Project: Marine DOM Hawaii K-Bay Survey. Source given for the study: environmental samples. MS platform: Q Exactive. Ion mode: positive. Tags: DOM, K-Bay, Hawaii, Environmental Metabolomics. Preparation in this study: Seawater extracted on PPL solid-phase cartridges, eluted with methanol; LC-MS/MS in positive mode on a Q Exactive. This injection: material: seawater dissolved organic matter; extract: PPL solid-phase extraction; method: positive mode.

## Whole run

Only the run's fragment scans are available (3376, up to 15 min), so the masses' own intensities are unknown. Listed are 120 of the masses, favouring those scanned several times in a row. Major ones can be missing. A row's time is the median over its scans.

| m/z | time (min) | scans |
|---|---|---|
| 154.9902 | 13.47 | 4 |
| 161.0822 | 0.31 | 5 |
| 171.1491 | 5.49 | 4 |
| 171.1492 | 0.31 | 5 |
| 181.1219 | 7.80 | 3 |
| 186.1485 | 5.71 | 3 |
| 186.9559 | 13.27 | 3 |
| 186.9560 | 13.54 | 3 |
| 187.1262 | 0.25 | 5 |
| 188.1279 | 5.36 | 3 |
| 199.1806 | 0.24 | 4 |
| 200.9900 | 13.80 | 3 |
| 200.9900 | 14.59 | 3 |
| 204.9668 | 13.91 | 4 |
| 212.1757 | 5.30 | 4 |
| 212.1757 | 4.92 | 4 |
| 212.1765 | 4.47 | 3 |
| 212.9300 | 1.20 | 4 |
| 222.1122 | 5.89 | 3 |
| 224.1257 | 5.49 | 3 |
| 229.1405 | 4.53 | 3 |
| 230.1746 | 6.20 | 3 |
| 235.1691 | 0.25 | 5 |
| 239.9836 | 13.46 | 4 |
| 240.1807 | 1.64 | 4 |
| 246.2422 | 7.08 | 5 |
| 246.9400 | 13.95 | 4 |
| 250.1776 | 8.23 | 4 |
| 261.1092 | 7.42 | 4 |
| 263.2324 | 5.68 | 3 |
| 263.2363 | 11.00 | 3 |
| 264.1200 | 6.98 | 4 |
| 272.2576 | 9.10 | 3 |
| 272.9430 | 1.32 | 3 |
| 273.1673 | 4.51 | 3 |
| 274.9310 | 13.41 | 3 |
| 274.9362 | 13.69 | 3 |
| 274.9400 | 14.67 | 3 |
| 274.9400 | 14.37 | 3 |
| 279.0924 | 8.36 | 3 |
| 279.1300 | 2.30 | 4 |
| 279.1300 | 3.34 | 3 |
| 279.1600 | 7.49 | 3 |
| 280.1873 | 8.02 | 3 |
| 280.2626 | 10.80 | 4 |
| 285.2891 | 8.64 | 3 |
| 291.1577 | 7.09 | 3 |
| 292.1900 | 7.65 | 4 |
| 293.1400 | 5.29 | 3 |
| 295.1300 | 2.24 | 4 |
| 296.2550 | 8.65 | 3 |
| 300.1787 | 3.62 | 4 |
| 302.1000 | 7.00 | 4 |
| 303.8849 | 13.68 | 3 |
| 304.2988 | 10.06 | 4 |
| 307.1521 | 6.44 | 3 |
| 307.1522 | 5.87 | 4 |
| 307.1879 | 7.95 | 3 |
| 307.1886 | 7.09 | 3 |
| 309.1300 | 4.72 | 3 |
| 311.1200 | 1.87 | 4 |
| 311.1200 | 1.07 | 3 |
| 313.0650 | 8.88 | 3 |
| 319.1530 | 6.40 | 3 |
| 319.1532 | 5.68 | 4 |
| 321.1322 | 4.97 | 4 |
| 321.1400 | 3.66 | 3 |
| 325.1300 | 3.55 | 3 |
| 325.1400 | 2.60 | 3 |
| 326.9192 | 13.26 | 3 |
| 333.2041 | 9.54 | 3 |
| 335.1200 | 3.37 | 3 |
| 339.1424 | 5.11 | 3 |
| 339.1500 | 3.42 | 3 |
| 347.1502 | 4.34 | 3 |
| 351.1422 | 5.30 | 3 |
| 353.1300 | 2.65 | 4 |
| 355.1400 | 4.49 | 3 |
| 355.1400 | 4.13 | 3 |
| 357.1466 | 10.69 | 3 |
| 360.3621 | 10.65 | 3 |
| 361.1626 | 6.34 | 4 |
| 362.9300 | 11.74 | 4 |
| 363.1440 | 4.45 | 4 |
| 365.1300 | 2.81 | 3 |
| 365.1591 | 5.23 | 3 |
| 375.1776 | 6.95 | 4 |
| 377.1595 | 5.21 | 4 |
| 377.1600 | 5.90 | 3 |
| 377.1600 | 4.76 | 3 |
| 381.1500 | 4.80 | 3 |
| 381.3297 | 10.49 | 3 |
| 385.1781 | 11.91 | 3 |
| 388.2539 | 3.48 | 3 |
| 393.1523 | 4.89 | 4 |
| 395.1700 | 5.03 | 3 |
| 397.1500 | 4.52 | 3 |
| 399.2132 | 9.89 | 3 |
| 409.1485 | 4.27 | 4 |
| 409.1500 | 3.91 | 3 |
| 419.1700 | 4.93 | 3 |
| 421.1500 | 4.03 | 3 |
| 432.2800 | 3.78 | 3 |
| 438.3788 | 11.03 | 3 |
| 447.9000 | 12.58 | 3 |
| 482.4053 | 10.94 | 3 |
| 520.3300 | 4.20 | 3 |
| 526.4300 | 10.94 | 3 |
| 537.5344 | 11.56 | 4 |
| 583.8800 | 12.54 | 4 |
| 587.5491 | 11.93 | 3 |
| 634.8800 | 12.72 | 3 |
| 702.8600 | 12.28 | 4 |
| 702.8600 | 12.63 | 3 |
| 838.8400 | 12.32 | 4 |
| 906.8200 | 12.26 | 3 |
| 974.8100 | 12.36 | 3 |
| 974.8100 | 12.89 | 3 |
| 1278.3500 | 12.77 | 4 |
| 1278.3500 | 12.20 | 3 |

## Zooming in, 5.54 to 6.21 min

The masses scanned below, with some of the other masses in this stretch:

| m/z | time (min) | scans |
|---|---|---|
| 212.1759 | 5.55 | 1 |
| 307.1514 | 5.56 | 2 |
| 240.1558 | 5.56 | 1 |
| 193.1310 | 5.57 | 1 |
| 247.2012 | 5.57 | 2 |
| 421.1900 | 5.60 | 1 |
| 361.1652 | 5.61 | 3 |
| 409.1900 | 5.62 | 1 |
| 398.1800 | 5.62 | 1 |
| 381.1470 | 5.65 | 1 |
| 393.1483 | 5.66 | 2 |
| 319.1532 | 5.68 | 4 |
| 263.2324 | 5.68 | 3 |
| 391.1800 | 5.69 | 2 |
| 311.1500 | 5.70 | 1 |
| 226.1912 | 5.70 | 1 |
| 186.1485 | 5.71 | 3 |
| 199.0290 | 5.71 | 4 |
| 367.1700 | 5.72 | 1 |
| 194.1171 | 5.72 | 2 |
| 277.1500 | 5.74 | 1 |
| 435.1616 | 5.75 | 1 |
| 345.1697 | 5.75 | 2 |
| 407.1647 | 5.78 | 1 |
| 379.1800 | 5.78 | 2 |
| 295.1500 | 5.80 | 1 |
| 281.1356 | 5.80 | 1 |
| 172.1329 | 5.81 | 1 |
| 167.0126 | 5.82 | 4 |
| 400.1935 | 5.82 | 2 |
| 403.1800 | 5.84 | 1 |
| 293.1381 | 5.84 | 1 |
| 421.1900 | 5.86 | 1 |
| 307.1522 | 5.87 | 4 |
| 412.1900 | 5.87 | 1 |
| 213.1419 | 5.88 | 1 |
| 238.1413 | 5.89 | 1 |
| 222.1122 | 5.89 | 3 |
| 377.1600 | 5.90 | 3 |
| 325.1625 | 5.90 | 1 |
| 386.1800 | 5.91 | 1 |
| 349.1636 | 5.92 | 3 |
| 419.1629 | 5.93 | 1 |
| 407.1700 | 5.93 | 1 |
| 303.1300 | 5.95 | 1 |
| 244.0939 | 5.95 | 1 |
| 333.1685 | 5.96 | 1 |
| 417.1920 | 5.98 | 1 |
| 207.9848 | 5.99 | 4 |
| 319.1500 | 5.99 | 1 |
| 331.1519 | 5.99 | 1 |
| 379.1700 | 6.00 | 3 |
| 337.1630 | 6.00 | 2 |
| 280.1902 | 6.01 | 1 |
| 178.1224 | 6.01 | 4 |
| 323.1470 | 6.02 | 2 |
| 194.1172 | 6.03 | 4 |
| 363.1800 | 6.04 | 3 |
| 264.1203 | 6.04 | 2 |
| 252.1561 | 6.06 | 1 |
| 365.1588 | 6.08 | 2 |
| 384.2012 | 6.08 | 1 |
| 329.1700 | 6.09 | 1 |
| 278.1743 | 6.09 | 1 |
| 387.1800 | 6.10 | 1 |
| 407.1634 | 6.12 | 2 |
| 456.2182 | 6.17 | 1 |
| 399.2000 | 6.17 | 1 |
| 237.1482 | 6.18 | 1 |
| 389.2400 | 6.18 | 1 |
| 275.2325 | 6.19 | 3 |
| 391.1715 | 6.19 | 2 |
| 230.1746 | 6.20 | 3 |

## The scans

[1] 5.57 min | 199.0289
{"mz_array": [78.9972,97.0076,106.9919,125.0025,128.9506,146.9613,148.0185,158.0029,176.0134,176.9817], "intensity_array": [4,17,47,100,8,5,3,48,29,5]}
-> Reads as inorganic or metal-containing ion. A better scan would help confirm this. Estimated probability 0.78.

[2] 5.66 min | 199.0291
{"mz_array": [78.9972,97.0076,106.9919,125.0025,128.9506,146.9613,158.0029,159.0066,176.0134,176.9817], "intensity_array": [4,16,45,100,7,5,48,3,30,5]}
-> Reads as inorganic or metal-containing ion. A better scan would help confirm this. Estimated probability 0.78.

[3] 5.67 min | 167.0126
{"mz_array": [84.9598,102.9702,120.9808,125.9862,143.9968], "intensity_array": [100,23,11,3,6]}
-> Reads as inorganic or metal-containing ion. Estimated probability 0.80.

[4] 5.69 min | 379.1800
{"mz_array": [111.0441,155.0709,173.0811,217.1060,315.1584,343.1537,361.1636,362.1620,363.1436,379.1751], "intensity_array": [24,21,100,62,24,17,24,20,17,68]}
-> Small ions: 155.0709 C8H11O3+, 111.0441 C6H7O2+.

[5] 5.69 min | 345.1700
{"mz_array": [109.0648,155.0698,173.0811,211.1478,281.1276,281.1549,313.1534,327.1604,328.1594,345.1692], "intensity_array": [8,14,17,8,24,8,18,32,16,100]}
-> Best ion formula, uncertain: C20H25O5+. Estimated probability 0.90.
Peak formulas, by exact mass: 345.1692: precursor; 327.1604: C20H23O4+; 281.1549: C19H21O2+; 211.1478: C16H19+; 173.0811: C8H13O4+; 155.0698: C8H11O3+; 109.0648: C7H9O+

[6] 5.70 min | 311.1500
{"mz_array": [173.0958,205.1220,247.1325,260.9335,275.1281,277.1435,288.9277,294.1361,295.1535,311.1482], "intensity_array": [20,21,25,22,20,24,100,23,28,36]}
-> Unknown.

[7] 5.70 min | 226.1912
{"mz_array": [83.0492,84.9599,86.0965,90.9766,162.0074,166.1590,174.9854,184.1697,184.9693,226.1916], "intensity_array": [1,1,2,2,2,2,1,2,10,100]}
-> Best ion formula, uncertain: C12H24N3O+. This ion alone may not settle the call.

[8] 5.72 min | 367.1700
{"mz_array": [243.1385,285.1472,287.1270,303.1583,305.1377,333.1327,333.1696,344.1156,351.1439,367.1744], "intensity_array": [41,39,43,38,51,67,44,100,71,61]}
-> Unassigned.

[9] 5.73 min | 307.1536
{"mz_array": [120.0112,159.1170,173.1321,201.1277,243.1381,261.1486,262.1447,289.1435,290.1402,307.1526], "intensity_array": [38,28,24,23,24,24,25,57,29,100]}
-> Composition C17H23O5+; not identified further. Estimated probability 1.00.
Candidates for C17H22O5 [M+H]+, with the chance of each: Tenulin, CC1CC2OC(=O)C3(C)C2C(OC3(C)O)C2(C)C(=O)C=CC12 0.20; Arnicolide A, CC(=O)OC1C2C(CC(C)C3C=CC(=O)C31C)OC(=O)C2C 0.06; CC12OC34CCCC3C3OC(=O)CC5CCCC(C4)(O1)C53O2 0.04; something else 0.70
Peak formulas, by exact mass: 307.1526: precursor; 289.1435: C17H21O4+; 261.1486: C16H21O3+; 243.1381: C16H19O2+; 201.1277: C14H17O+; 173.1321: C13H17+; 159.1170: C12H15+

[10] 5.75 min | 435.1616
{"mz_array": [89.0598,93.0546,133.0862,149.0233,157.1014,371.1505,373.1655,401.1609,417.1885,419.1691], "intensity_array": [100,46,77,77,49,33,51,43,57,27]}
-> Small ions: 157.1014 C12H13+, 133.0862 C6H13O3+, 93.0546 C3H9O3+, 89.0598 C4H9O2+.

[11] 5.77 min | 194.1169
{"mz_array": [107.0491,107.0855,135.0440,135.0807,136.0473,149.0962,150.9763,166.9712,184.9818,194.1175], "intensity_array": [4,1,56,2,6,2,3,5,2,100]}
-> Composition C11H16NO2+; not identified further. Estimated probability 0.99.
Peak formulas, by exact mass: 194.1175: precursor; 135.0440: C8H7O2+; 107.0491: C7H7O+

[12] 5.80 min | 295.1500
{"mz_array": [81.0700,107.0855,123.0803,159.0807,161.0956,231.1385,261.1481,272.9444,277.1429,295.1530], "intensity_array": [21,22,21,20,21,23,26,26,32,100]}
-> Best ion formula, uncertain: C12H19N6O3+. The call may need more than this one scan. Estimated probability 0.65.
Candidates for C12H18N6O3 [M+H]+, with the chance of each: Puromycin aminonucleoside, CN(C)c1ncnc2c1ncn2C1OC(CO)C(N)C1O 0.52; CN(C)c1ncnc2c1ncn2C1OC(CO)C(O)C1N 0.03; something else 0.45
Peak formulas, by exact mass: 295.1530: precursor; 123.0803: C8H11O+; 107.0855: C8H11+; 81.0700: C6H9+

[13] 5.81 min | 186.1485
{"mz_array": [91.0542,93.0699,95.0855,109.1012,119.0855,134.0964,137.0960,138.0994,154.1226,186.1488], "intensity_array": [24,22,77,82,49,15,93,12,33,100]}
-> Composition C10H20NO2+; not identified further. Estimated probability 1.00.
Peak formulas, by exact mass: 186.1488: precursor; 154.1226: C9H16NO+; 137.0960: C9H13O+; 134.0964: C9H12N+; 119.0855: C9H11+; 109.1012: C8H13+; 95.0855: C7H11+; 93.0699: C7H9+; 91.0542: C7H7+

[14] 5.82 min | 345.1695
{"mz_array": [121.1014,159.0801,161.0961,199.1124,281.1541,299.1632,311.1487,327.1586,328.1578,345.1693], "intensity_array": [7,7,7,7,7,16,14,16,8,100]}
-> Composition C20H25O5+; not identified further. Estimated probability 0.99.
Peak formulas, by exact mass: 345.1693: precursor; 327.1586: C20H23O4+; 299.1632: C19H23O3+; 281.1541: C19H21O2+; 199.1124: C14H15O+; 161.0961: C11H13O+; 159.0801: C11H11O+; 121.1014: C9H13+

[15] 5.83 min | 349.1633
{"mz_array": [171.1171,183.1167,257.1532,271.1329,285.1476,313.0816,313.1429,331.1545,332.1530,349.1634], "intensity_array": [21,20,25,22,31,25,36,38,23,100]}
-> Composition C19H25O6+; not identified further. Estimated probability 1.00.
Peak formulas, by exact mass: 349.1634: precursor; 331.1545: C19H23O5+; 313.1429: C19H21O4+; 285.1476: C18H21O3+; 271.1329: C17H19O3+; 257.1532: C17H21O2+; 183.1167: C14H15+; 171.1171: C13H15+

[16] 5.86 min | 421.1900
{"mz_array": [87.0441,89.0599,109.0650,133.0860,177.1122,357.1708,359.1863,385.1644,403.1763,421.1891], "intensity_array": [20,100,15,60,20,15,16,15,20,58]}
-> Small ions: 133.0860 C6H13O3+, 109.0650 C7H9O+, 89.0599 C4H9O2+, 87.0441 C4H7O2+.

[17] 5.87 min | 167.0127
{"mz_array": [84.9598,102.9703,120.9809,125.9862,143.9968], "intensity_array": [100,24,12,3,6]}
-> Reads as inorganic or metal-containing ion. Estimated probability 0.80.

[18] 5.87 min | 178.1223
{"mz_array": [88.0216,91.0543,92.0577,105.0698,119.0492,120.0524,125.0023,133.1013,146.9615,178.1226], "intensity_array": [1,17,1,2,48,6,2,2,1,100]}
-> Composition C11H16NO+; not identified further. Estimated probability 1.00.
Peak formulas, by exact mass: 178.1226: precursor; 133.1013: C10H13+; 119.0492: C8H7O+; 91.0543: C7H7+

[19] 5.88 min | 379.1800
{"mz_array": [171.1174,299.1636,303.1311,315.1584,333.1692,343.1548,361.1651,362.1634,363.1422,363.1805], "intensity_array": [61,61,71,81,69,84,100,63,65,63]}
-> Likely calcium adduct ion: CaC16H34NO4Cl+. Estimated probability 0.66.

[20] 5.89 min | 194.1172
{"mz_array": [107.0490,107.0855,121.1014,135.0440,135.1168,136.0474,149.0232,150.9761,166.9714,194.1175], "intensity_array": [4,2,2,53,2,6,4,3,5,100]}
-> Composition C11H16NO2+; not identified further. Estimated probability 0.99.
Peak formulas, by exact mass: 194.1175: precursor; 135.0440: C8H7O2+; 121.1014: C9H13+; 107.0490: C7H7O+

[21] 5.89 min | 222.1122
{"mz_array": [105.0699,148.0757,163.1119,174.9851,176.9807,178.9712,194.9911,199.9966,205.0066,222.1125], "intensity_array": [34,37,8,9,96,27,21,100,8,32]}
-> Composition C12H16NO3+; not identified further. A better scan would help confirm this. Much of the strong signal is not assigned to this ion.

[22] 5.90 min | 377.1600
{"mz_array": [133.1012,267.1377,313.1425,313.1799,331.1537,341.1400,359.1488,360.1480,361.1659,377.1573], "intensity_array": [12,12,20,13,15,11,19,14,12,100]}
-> Best ion formula, uncertain: C20H25O7+. Estimated probability 0.78.
Peak formulas, by exact mass: 377.1573: precursor; 359.1488: C20H23O6+; 341.1400: C20H21O5+; 331.1537: C19H23O5+; 313.1425: C19H21O4+; 267.1377: C18H19O2+; 133.1012: C10H13+

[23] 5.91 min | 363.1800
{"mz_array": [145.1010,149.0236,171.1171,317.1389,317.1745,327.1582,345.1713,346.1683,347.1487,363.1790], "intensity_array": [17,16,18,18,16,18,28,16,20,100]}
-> Composition C20H27O6+; not identified further. Estimated probability 0.99.
Peak formulas, by exact mass: 363.1790: precursor; 347.1487: C19H23O6+; 345.1713: C20H25O5+; 327.1582: C20H23O4+; 317.1745: C19H25O4+; 317.1389: C18H21O5+; 171.1171: C13H15+; 149.0236: C8H5O3+; 145.1010: C11H13+

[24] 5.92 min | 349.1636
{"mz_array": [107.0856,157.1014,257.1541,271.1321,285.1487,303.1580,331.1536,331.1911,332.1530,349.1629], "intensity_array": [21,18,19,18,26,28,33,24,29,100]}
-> Ion C19H25O6+, likely [M+H]+ of C19H24O6; structure open. Estimated probability 0.86.
Peak formulas, by exact mass: 349.1629: precursor; 331.1536: C19H23O5+; 303.1580: C18H23O4+; 285.1487: C18H21O3+; 271.1321: C17H19O3+; 257.1541: C17H21O2+; 157.1014: C12H13+; 107.0856: C8H11+

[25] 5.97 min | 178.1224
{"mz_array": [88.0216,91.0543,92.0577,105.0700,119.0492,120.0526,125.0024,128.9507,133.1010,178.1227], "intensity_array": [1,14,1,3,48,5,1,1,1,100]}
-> Composition C11H16NO+; not identified further. Estimated probability 1.00.
Peak formulas, by exact mass: 178.1227: precursor; 119.0492: C8H7O+; 105.0700: C8H9+; 91.0543: C7H7+

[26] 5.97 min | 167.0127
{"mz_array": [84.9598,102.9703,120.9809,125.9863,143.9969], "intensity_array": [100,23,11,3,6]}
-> Reads as inorganic or metal-containing ion. Estimated probability 0.80.

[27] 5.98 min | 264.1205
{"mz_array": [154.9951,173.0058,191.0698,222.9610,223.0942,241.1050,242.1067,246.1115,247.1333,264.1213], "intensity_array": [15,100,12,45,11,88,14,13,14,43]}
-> Best ion formula, uncertain: C12H19NNaO4+. This ion alone may not settle the call. Much of the strong signal is not assigned to this ion.

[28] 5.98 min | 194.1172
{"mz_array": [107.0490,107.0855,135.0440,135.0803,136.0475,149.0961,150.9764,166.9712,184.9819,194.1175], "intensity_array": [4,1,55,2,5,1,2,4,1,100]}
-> Composition C11H16NO2+; not identified further. Estimated probability 0.99.
Peak formulas, by exact mass: 194.1175: precursor; 135.0440: C8H7O2+; 107.0490: C7H7O+

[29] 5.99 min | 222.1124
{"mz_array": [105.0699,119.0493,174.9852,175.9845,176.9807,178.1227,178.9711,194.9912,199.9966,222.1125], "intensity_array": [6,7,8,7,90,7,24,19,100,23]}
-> Composition C12H16NO3+; not identified further. A better scan would help confirm this. Much of the strong signal is not assigned to this ion.

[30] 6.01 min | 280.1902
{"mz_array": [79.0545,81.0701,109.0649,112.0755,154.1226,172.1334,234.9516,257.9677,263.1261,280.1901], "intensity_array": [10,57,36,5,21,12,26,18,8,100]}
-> Composition C16H26NO3+; not identified further. Estimated probability 0.99.
Peak formulas, by exact mass: 280.1901: precursor; 172.1334: C9H18NO2+; 154.1226: C9H16NO+; 112.0755: C6H10NO+; 109.0649: C7H9O+; 81.0701: C6H9+; 79.0545: C6H7+

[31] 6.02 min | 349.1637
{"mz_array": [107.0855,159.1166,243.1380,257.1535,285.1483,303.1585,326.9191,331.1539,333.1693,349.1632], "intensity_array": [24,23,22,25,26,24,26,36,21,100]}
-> Ion C19H25O6+, likely [M+H]+ of C19H24O6; structure open. Estimated probability 0.84.
Peak formulas, by exact mass: 349.1632: precursor; 331.1539: C19H23O5+; 303.1585: C18H23O4+; 285.1483: C18H21O3+; 257.1535: C17H21O2+; 243.1380: C16H19O2+; 159.1166: C12H15+; 107.0855: C8H11+

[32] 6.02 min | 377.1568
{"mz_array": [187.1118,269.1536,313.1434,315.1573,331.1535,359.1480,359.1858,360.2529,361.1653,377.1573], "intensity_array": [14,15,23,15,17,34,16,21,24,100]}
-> Best ion formula, uncertain: C18H26NaO7+. Estimated probability 0.65.
Peak formulas, by exact mass: 377.1573: precursor; 359.1480: C18H24NaO6+; 315.1573: C17H24NaO4+; 187.1118: C13H15O+

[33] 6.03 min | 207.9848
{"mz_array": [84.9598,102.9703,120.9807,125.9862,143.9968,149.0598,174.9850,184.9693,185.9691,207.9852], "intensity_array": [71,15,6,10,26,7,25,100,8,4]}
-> Reads as inorganic or metal-containing ion. Estimated probability 0.80.

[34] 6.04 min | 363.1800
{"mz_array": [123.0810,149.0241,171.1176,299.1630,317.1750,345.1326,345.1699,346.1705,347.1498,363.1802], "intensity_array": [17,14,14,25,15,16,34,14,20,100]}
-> Composition C20H27O6+; not identified further. Estimated probability 1.00.
Peak formulas, by exact mass: 363.1802: precursor; 347.1498: C19H23O6+; 345.1699: C20H25O5+; 317.1750: C19H25O4+; 299.1630: C19H23O3+; 171.1176: C13H15+; 149.0241: C8H5O3+; 123.0810: C8H11O+

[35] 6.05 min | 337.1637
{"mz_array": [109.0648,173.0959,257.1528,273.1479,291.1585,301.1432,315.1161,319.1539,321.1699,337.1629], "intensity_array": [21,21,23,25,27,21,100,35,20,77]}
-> Ion C18H25O6+, likely [M+H]+ of C18H24O6; structure open. Estimated probability 0.94.
Candidates for C18H24O6 [M+H]+, with the chance of each: Dihydrotetrodecamycin, CC1OC(=O)C2=C1OC1C(O)C3(O)CCCCC3C(C)(C2=O)C1C 0.04; CC(O)C1OC(=O)CC2C3(C)CCCC4(C)C(=O)OC(C43)C3OC132 (in silico) 0.03; CCCC1C2=C(CCC3=C(CC1CC)C(=O)OC3O)C(O)OC2=O 0.03; something else 0.90
Peak formulas, by exact mass: 337.1629: precursor; 319.1539: C18H23O5+; 301.1432: C18H21O4+; 291.1585: C17H23O4+; 273.1479: C17H21O3+; 257.1528: C17H21O2+; 173.0959: C12H13O+; 109.0648: C7H9O+

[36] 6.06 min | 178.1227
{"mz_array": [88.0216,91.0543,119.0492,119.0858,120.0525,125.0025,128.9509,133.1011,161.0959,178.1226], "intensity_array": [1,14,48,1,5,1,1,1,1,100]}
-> Composition C11H16NO+; not identified further. Estimated probability 1.00.
Peak formulas, by exact mass: 178.1226: precursor; 119.0492: C8H7O+; 91.0543: C7H7+

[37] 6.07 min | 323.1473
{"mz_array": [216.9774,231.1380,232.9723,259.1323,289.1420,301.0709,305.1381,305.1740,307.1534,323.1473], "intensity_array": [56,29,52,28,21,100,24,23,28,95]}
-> Ion C17H23O6+, likely [M+H]+ of C17H22O6; structure open. A better scan would help confirm this. Estimated probability 0.76.
Peak formulas, by exact mass: 323.1473: precursor; 305.1381: C17H21O5+; 259.1323: C16H19O3+; 231.1380: C15H19O2+

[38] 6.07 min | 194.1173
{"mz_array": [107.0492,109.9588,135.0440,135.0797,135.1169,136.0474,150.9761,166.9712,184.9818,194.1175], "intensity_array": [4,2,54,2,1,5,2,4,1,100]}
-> Composition C11H16NO2+; not identified further. Estimated probability 0.99.
Peak formulas, by exact mass: 194.1175: precursor; 135.0440: C8H7O2+; 107.0492: C7H7O+

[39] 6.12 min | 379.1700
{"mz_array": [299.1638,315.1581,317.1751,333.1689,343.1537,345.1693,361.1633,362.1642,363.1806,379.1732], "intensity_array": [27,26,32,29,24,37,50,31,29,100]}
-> No annotation.

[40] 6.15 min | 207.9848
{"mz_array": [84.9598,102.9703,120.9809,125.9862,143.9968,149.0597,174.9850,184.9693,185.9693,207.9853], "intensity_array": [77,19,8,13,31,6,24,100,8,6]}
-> Reads as inorganic or metal-containing ion. Estimated probability 0.80.

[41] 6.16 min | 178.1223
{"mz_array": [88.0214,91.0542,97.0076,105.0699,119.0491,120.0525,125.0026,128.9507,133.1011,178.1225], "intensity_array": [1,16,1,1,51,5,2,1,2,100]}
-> Composition C11H16NO+; not identified further. Estimated probability 1.00.
Peak formulas, by exact mass: 178.1225: precursor; 119.0491: C8H7O+; 91.0542: C7H7+

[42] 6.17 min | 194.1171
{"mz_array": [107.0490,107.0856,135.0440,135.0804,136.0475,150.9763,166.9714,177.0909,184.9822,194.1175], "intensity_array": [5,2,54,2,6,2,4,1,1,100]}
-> Composition C11H16NO2+; not identified further. Estimated probability 0.99.
Peak formulas, by exact mass: 194.1175: precursor; 135.0440: C8H7O2+; 107.0490: C7H7O+

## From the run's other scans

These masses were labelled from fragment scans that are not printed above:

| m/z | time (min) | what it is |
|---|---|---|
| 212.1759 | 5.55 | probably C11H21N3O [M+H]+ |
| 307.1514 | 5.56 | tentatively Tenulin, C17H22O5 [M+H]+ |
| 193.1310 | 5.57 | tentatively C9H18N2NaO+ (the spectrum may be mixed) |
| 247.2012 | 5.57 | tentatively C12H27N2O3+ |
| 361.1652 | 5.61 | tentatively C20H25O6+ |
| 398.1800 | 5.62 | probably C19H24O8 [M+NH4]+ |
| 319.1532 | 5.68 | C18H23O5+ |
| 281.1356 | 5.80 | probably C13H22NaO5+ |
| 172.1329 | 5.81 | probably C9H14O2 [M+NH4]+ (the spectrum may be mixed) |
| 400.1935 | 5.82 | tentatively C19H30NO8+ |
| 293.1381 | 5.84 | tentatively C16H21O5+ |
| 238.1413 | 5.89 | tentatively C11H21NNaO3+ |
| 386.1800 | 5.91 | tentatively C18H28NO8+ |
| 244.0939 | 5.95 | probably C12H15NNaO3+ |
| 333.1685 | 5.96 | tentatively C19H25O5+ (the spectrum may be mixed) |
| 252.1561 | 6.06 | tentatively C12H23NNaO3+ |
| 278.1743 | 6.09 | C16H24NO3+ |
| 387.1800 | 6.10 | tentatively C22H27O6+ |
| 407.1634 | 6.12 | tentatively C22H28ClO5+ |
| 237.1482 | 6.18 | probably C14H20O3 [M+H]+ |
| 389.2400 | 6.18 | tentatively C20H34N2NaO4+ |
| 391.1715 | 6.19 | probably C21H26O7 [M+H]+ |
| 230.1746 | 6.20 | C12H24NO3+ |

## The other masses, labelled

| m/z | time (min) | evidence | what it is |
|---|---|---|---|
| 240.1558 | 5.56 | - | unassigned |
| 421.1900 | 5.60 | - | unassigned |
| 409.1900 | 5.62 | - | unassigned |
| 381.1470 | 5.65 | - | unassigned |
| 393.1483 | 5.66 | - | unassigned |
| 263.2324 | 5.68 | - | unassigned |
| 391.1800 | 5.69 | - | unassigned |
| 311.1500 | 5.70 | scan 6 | unassigned |
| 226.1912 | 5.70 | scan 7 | tentatively C12H24N3O+ |
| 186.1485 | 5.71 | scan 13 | C10H20NO2+ |
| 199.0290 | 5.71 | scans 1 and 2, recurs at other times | probably an inorganic or metal-containing ion (perhaps background, or a peak's tail) |
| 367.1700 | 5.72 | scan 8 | unassigned |
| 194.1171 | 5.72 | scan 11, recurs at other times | C11H16NO2+ (perhaps background, or a peak's tail) |
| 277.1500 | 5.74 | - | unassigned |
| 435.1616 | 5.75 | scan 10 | unassigned |
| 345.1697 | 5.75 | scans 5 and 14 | tentatively C20H25O5+ |
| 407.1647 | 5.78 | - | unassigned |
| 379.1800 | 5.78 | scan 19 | probably a calcium adduct ion |
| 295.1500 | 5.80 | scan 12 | tentatively C12H19N6O3+ |
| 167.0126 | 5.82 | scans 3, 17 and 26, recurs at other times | probably an inorganic or metal-containing ion (perhaps background, or a peak's tail) |
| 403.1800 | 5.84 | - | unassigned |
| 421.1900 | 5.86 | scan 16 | unassigned |
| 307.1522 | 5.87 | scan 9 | C17H23O5+ |
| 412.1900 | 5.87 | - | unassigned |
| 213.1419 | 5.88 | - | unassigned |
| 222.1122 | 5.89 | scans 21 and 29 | probably C12H16NO3+ (the spectrum may be mixed) |
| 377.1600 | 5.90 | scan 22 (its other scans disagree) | tentatively C20H25O7+ |
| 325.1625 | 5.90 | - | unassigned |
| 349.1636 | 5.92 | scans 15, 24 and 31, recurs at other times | probably C19H24O6 [M+H]+ (perhaps background, or a peak's tail) |
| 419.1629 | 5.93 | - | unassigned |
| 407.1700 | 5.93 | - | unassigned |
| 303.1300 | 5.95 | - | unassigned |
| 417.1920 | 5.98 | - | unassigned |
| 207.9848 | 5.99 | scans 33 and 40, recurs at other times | probably an inorganic or metal-containing ion (perhaps background, or a peak's tail) |
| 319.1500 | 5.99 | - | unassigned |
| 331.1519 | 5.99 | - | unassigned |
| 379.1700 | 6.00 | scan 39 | unassigned |
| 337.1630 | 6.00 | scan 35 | probably C18H24O6 [M+H]+ |
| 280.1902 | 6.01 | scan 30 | C16H26NO3+ |
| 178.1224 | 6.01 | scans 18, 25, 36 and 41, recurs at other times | C11H16NO+ (perhaps background, or a peak's tail) |
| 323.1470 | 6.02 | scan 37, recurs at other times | probably C17H22O6 [M+H]+ (perhaps background, or a peak's tail) |
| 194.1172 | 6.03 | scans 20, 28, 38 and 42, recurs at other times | C11H16NO2+ (perhaps background, or a peak's tail) |
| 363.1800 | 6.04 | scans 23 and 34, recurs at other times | C20H27O6+ (perhaps background, or a peak's tail) |
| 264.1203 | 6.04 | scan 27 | tentatively C12H19NNaO4+ (the spectrum may be mixed) |
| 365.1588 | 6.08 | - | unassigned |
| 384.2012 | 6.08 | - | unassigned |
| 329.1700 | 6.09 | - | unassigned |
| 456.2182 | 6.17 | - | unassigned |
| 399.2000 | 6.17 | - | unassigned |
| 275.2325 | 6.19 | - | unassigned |